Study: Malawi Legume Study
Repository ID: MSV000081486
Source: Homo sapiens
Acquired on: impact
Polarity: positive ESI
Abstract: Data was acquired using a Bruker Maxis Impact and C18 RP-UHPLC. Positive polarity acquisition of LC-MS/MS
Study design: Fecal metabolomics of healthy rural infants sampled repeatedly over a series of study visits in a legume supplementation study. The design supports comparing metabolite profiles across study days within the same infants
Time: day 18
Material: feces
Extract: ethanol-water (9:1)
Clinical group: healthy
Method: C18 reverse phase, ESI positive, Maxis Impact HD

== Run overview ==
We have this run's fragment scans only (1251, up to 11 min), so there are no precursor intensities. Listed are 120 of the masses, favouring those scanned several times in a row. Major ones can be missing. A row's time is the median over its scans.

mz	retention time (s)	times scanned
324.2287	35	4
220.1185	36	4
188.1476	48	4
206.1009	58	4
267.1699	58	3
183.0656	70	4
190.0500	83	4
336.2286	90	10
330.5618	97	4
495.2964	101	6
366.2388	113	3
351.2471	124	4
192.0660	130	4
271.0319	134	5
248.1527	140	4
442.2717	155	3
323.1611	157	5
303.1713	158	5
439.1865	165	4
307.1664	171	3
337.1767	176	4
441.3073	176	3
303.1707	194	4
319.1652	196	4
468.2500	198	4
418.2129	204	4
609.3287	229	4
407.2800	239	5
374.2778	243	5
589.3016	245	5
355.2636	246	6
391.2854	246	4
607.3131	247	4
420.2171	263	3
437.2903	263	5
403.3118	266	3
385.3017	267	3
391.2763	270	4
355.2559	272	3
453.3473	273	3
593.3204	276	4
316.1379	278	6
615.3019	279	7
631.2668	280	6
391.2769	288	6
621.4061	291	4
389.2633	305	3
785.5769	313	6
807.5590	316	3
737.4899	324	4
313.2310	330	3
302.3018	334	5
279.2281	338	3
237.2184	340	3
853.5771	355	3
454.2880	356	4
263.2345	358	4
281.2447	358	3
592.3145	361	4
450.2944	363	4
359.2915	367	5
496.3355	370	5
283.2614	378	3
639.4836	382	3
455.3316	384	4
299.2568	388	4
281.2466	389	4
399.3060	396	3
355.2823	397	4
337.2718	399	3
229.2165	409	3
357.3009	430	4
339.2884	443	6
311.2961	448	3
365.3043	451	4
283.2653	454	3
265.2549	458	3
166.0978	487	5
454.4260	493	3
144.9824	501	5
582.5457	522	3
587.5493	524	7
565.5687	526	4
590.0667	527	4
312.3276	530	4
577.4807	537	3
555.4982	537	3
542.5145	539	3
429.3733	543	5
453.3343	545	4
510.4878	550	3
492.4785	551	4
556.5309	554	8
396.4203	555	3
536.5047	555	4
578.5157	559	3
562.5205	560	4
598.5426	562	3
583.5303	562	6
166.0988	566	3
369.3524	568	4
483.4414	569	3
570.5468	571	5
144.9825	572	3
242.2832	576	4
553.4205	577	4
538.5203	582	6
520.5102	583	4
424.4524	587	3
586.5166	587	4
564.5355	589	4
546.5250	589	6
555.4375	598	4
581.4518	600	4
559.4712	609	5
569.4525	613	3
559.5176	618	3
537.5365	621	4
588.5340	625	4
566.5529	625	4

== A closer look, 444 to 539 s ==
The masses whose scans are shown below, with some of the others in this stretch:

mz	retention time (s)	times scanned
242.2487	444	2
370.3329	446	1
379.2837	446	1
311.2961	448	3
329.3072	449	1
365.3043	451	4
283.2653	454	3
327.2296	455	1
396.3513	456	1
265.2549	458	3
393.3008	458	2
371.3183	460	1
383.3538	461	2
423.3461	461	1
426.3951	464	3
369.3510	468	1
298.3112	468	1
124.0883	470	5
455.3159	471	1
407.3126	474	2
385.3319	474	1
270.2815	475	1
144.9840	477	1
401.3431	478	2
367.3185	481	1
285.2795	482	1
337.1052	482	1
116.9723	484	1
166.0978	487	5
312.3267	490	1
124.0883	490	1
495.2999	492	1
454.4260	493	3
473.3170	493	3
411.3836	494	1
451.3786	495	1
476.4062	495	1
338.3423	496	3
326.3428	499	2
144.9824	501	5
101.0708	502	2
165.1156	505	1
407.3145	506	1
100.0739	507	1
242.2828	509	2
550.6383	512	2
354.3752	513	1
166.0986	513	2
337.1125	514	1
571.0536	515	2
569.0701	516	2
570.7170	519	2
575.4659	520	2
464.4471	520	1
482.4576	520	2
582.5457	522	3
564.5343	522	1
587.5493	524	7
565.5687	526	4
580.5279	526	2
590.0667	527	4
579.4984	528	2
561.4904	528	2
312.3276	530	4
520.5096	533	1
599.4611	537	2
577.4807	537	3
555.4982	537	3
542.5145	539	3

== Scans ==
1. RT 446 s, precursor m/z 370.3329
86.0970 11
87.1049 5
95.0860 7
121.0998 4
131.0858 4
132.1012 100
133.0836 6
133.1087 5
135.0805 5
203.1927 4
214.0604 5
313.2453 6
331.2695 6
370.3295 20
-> Ion formula C22H44NO3+; adduct and structure open.
Assigned peaks:
  m/z 86.0970 C5H12N+
  m/z 95.0860 C7H11+
  m/z 121.0998 C9H13+
  m/z 131.0858 C10H11+
  m/z 132.1012 C6H14NO2+
  m/z 135.0805 C9H11O+
  m/z 370.3295 precursor

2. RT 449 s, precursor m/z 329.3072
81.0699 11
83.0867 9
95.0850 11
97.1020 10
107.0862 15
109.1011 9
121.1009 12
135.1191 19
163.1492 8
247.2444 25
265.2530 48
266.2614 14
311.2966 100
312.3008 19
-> Likely formula C20H40O3 ([M+H]+, ion C20H41O3+).
Chance of each structure for C20H40O3 [M+H]+:
  ethyl 12-hydroxyoctadecanoate, CCCCCCC(O)CCCCCCCCCCC(=O)OCC, p=0.09
  ethyl 10-hydroxyoctadecanoate, CCCCCCCCC(O)CCCCCCCCC(=O)OCC, p=0.07
  ethyl 9-hydroxyoctadecanoate, CCCCCCCCCC(O)CCCCCCCC(=O)OCC, p=0.06
  something else, p=0.78
Assigned peaks:
  m/z 81.0699 C6H9+
  m/z 83.0867 C6H11+
  m/z 95.0850 C7H11+
  m/z 97.1020 C7H13+
  m/z 107.0862 C8H11+
  m/z 109.1011 C8H13+
  m/z 121.1009 C9H13+
  m/z 163.1492 C12H19+
  m/z 247.2444 C18H31+
  m/z 265.2530 C18H33O+
  m/z 311.2966 C20H39O2+ (H2O lost)

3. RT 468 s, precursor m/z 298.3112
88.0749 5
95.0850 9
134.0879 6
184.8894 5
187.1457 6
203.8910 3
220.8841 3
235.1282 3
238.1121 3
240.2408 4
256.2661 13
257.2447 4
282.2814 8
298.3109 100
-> Best ion formula, uncertain: C19H40NO+.

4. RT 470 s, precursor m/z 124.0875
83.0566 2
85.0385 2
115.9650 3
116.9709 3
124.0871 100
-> Best ion formula, uncertain: C6H10N3+. This scan alone may not settle the call.

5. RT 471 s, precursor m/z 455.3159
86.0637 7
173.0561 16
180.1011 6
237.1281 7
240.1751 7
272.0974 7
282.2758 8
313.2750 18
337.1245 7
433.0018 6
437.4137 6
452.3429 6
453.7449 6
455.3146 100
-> Best ion formula, uncertain: C27H44NaO4+. This ion alone may not settle the call.

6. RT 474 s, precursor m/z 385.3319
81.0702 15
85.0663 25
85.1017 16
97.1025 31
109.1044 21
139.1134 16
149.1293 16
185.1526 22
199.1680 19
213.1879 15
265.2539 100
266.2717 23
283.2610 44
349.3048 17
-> Best ion formula, uncertain: C23H45O4+. This scan alone may not settle the call.
Chance of each structure for C23H44O4 [M+H]+:
  9-pentanoyloxyoctadecanoic acid, CCCCCCCCCC(CCCCCCCC(=O)O)OC(=O)CCCC, p=0.13
  12-pentanoyloxyoctadecanoic acid, CCCCCCC(CCCCCCCCCCC(=O)O)OC(=O)CCCC, p=0.05
  12-(3-methylbutanoyloxy)octadecanoic acid, CCCCCCC(CCCCCCCCCCC(=O)O)OC(=O)CC(C)C, p=0.03
  12-(oxan-2-yloxy)octadecanoic acid, CCCCCCC(CCCCCCCCCCC(=O)O)OC1CCCCO1, p=0.03
  something else, p=0.76
Assigned peaks:
  m/z 81.0702 C6H9+
  m/z 85.0663 C5H9O+
  m/z 85.1017 C6H13+
  m/z 97.1025 C7H13+
  m/z 139.1134 C9H15O+
  m/z 185.1526 C11H21O2+
  m/z 199.1680 C12H23O2+
  m/z 265.2539 C18H33O+
  m/z 283.2610 C18H35O2+

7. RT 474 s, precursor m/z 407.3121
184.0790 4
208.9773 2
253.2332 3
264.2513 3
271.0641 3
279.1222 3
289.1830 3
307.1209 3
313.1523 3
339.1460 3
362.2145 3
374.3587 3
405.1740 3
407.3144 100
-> Best ion formula, uncertain: C23H44NaO4+. This ion alone may not settle the call.

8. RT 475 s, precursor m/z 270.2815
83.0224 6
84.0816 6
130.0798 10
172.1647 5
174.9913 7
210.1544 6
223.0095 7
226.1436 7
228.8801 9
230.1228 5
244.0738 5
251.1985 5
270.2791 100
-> Best ion formula, uncertain: C17H36NO+. This scan alone may not settle the call.

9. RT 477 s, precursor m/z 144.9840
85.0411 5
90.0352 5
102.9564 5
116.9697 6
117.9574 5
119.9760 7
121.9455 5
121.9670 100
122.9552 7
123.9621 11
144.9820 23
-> Best ion formula, uncertain: C5H2N2NaS+. This scan alone may not settle the call. Some main peaks are unassigned, so the spectrum may be mixed.

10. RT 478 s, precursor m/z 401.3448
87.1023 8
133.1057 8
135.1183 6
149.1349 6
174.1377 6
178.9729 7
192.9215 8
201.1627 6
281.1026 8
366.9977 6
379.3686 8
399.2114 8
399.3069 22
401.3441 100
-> Best ion formula, uncertain: C27H45O2+. This scan alone may not settle the call.

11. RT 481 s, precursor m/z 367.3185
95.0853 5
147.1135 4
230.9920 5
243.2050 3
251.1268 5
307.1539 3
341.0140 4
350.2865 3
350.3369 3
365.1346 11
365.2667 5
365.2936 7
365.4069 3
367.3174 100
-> Best ion formula, uncertain: C21H44NaO3+. This scan alone may not settle the call.

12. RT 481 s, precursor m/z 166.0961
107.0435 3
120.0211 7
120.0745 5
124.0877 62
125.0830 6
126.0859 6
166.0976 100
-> Formula candidates: C8H12N3O+, score 0.12.

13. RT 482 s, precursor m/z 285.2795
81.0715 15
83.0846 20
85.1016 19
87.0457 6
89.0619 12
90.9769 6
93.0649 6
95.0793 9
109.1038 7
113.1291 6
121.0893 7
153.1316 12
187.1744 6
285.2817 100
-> Tentatively the lipid FA 18:0 (C18H36O2, [M+H]+).

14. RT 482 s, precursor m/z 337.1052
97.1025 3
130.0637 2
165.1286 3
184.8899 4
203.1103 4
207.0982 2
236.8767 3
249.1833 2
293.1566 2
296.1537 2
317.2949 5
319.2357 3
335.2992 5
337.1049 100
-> Best ion formula, uncertain: C18H18NaO5+. This scan alone may not settle the call.

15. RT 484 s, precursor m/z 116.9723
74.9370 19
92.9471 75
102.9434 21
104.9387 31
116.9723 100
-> Reads as inorganic or metal-containing ion.

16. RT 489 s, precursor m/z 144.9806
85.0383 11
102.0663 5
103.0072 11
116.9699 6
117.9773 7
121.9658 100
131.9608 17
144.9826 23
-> Best ion formula, uncertain: C2H7ClO3P+. This scan alone may not settle the call. Some main peaks are unassigned, so the spectrum may be mixed.

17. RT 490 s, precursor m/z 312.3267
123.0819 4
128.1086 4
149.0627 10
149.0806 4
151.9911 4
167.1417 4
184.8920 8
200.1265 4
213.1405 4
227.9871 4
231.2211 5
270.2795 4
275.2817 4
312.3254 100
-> Best ion formula, uncertain: C20H42NO+. This scan alone may not settle the call.

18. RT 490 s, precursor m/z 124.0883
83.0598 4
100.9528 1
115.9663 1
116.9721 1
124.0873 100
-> Best ion formula, uncertain: C6H10N3+.
Assigned peaks:
  m/z 83.0598 C4H7N2+ (C2H3N lost)
  m/z 124.0873 precursor

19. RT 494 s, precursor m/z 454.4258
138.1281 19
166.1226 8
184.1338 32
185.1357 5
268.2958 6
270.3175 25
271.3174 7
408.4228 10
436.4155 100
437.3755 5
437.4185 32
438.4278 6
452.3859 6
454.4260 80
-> Tentatively 10-(octadecylamino)-10-oxodecanoic acid, CCCCCCCCCCCCCCCCCCNC(=O)CCCCCCCCC(=O)O or a related isomer (C28H55NO3, [M+H]+).
Assigned peaks:
  m/z 138.1281 C9H16N+
  m/z 166.1226 C10H16NO+
  m/z 184.1338 C10H18NO2+
  m/z 270.3175 C18H40N+
  m/z 408.4228 C27H54NO+ (CH2O2 lost)
  m/z 436.4155 C28H54NO2+ (H2O lost)
  m/z 454.4260 precursor

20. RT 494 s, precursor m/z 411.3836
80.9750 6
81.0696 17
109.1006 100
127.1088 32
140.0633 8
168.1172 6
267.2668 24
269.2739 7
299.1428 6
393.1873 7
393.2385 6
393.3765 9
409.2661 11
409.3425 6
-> Best ion formula, uncertain: C26H51O3+. This scan alone may not settle the call.
Chance of each structure for C26H50O3 [M+H]+:
  4-(oxolan-2-yl)butan-2-yl octadecanoate, CCCCCCCCCCCCCCCCCC(=O)OC(C)CCC1CCCO1, p=0.06
  6-(oxiran-2-yl)hexyl octadecanoate, CCCCCCCCCCCCCCCCCC(=O)OCCCCCCC1CO1, p=0.04
  something else, p=0.90
Assigned peaks:
  m/z 81.0696 C6H9+
  m/z 109.1006 C8H13+
  m/z 267.2668 C18H35O+
  m/z 393.3765 C26H49O2+ (H2O lost)

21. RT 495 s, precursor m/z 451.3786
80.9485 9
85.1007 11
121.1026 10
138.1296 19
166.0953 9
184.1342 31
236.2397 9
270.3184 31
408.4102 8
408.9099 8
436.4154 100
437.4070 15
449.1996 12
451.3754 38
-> Best ion formula, uncertain: C26H52NaO4+. This ion alone may not settle the call. Some main peaks are unassigned, so the spectrum may be mixed.

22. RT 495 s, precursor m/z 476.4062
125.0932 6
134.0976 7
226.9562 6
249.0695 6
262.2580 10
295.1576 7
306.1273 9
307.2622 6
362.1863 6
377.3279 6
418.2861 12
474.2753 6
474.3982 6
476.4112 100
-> Comes out with scan 19, and the two masses fit one molecule, C28H55NO3, as [M+H]+ there and [M+Na]+ here. That would make the ion C28H55NNaO3+.

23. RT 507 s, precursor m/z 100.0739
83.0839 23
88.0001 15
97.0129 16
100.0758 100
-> Best ion formula, uncertain: C5H10NO+.

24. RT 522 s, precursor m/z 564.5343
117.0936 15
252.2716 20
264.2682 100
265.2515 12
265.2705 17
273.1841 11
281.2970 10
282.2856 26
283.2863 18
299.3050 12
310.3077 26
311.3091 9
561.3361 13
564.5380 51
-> Likely formula C36H69NO3 ([M+H]+, ion C36H70NO3+).
Assigned peaks:
  m/z 264.2682 C18H34N+
  m/z 265.2515 C18H33O+
  m/z 310.3077 C20H40NO+
  m/z 564.5380 precursor

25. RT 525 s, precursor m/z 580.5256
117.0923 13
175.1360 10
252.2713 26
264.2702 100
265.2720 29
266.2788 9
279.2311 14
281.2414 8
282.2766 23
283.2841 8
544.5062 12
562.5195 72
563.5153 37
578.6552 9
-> Likely formula C36H69NO4 ([M+H]+, ion C36H70NO4+).
Assigned peaks:
  m/z 117.0923 C6H13O2+
  m/z 252.2713 C17H34N+
  m/z 264.2702 C18H34N+
  m/z 279.2311 C18H31O2+
  m/z 544.5062 C36H66NO2+ (2 H2O lost)
  m/z 562.5195 C36H68NO3+ (H2O lost)

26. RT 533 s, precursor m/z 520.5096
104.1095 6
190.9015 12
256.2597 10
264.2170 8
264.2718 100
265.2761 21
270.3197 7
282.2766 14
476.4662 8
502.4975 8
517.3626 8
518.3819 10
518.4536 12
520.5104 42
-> Level 3: Cer 18:1;O2/16:0 | C34H67NO3 | [M+H-H2O]+. Double-bond positions are not determined.
Assigned peaks:
  m/z 502.4975 C34H64NO+ (H2O lost)
  m/z 520.5104 precursor

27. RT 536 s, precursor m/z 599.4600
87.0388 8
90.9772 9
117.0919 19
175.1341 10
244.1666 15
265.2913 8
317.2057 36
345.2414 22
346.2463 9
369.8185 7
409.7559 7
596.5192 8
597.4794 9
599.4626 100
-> Best ion formula, uncertain: C36H64NaO5+. This scan alone may not settle the call.

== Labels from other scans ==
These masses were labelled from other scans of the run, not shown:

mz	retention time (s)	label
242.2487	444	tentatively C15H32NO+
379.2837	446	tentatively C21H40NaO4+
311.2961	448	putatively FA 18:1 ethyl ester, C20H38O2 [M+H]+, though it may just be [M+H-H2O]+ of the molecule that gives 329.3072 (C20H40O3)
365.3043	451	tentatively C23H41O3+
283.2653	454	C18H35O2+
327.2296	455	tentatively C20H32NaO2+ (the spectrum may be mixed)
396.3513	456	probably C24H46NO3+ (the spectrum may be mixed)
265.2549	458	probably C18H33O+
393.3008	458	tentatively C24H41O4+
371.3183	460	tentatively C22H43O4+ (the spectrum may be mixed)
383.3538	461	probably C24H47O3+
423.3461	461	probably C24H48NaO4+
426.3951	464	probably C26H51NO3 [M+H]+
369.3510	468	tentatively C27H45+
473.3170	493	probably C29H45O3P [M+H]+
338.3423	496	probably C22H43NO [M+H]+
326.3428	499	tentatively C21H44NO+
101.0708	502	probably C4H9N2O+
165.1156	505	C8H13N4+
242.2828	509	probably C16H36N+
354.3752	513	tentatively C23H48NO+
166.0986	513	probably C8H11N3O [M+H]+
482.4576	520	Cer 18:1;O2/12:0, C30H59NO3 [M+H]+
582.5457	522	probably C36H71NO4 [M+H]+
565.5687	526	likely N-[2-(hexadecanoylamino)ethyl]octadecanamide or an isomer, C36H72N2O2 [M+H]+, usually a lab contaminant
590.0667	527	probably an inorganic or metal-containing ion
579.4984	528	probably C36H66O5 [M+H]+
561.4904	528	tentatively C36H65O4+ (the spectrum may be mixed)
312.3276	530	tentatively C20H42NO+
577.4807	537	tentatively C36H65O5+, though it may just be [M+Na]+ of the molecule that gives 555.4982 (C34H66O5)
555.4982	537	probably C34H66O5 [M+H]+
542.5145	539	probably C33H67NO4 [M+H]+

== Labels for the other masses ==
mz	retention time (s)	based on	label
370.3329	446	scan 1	C22H44NO3+
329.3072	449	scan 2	probably C20H40O3 [M+H]+
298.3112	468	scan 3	tentatively C19H40NO+
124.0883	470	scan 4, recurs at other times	tentatively C6H10N3+ (perhaps background, or a peak's tail)
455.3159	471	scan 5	tentatively C27H44NaO4+
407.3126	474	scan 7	tentatively C23H44NaO4+
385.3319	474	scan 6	tentatively C23H45O4+
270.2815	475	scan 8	tentatively C17H36NO+
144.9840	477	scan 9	tentatively C5H2N2NaS+ (the spectrum may be mixed)
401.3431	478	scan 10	tentatively C27H45O2+
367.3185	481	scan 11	tentatively C21H44NaO3+
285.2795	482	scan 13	tentatively FA 18:0, C18H36O2 [M+H]+
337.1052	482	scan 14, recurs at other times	tentatively C18H18NaO5+ (perhaps background, or a peak's tail)
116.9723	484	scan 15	probably an inorganic or metal-containing ion
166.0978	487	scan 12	no label
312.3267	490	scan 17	tentatively C20H42NO+
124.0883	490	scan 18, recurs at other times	tentatively C6H10N3+ (perhaps background, or a peak's tail)
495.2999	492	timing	probably [M+Na]+ of the molecule that gives 473.3170 (C29H45O3P)
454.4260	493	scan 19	tentatively 10-(octadecylamino)-10-oxodecanoic acid or an isomer, C28H55NO3 [M+H]+, usually a lab contaminant
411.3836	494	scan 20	tentatively C26H51O3+
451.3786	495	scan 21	tentatively C26H52NaO4+ (the spectrum may be mixed)
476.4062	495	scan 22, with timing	probably [M+Na]+ of the molecule that gives 454.4260 (tentatively 10-(octadecylamino)-10-oxodecanoic acid or an isomer), usually a lab contaminant
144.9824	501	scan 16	tentatively C2H7ClO3P+ (the spectrum may be mixed)
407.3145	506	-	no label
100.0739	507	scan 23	tentatively C5H10NO+
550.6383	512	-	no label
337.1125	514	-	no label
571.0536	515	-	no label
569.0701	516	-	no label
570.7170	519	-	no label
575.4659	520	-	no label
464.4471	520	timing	probably [M+H-H2O]+ of the molecule that gives 482.4576 (Cer 18:1;O2/12:0)
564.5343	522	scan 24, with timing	probably [M+H-H2O]+ of the molecule that gives 582.5457 (C36H71NO4)
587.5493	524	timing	probably [M+Na]+ of the molecule that gives 565.5687 (likely N-[2-(hexadecanoylamino)ethyl]octadecanamide or an isomer), usually a lab contaminant
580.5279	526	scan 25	probably C36H69NO4 [M+H]+
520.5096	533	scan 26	Cer 18:1;O2/16:0, C34H67NO3 [M+H-H2O]+
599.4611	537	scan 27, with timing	tentatively C36H64NaO5+, though it may just be [M+2Na-H]+ of the molecule that gives 555.4982 (C34H66O5)

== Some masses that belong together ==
- At 493 s, 2 masses probably come from one molecule, tentatively 10-(octadecylamino)-10-oxodecanoic acid or an isomer (C28H55NO3), usually a lab contaminant: 454.4260 [M+H]+ and 476.4062 [M+Na]+.
- At 493 s, 2 masses probably come from one molecule, C29H45O3P: 473.3170 [M+H]+ and 495.2999 [M+Na]+.
- At 520 s, 2 masses probably come from one molecule, Cer 18:1;O2/12:0 (C30H59NO3): 482.4576 [M+H]+ and 464.4471 [M+H-H2O]+.
- At 522 s, 2 masses probably come from one molecule, C36H71NO4: 582.5457 [M+H]+ and 564.5343 [M+H-H2O]+.
- At 526 s, 2 masses probably come from one molecule, likely N-[2-(hexadecanoylamino)ethyl]octadecanamide or an isomer (C36H72N2O2), usually a lab contaminant: 565.5687 [M+H]+ and 587.5493 [M+Na]+.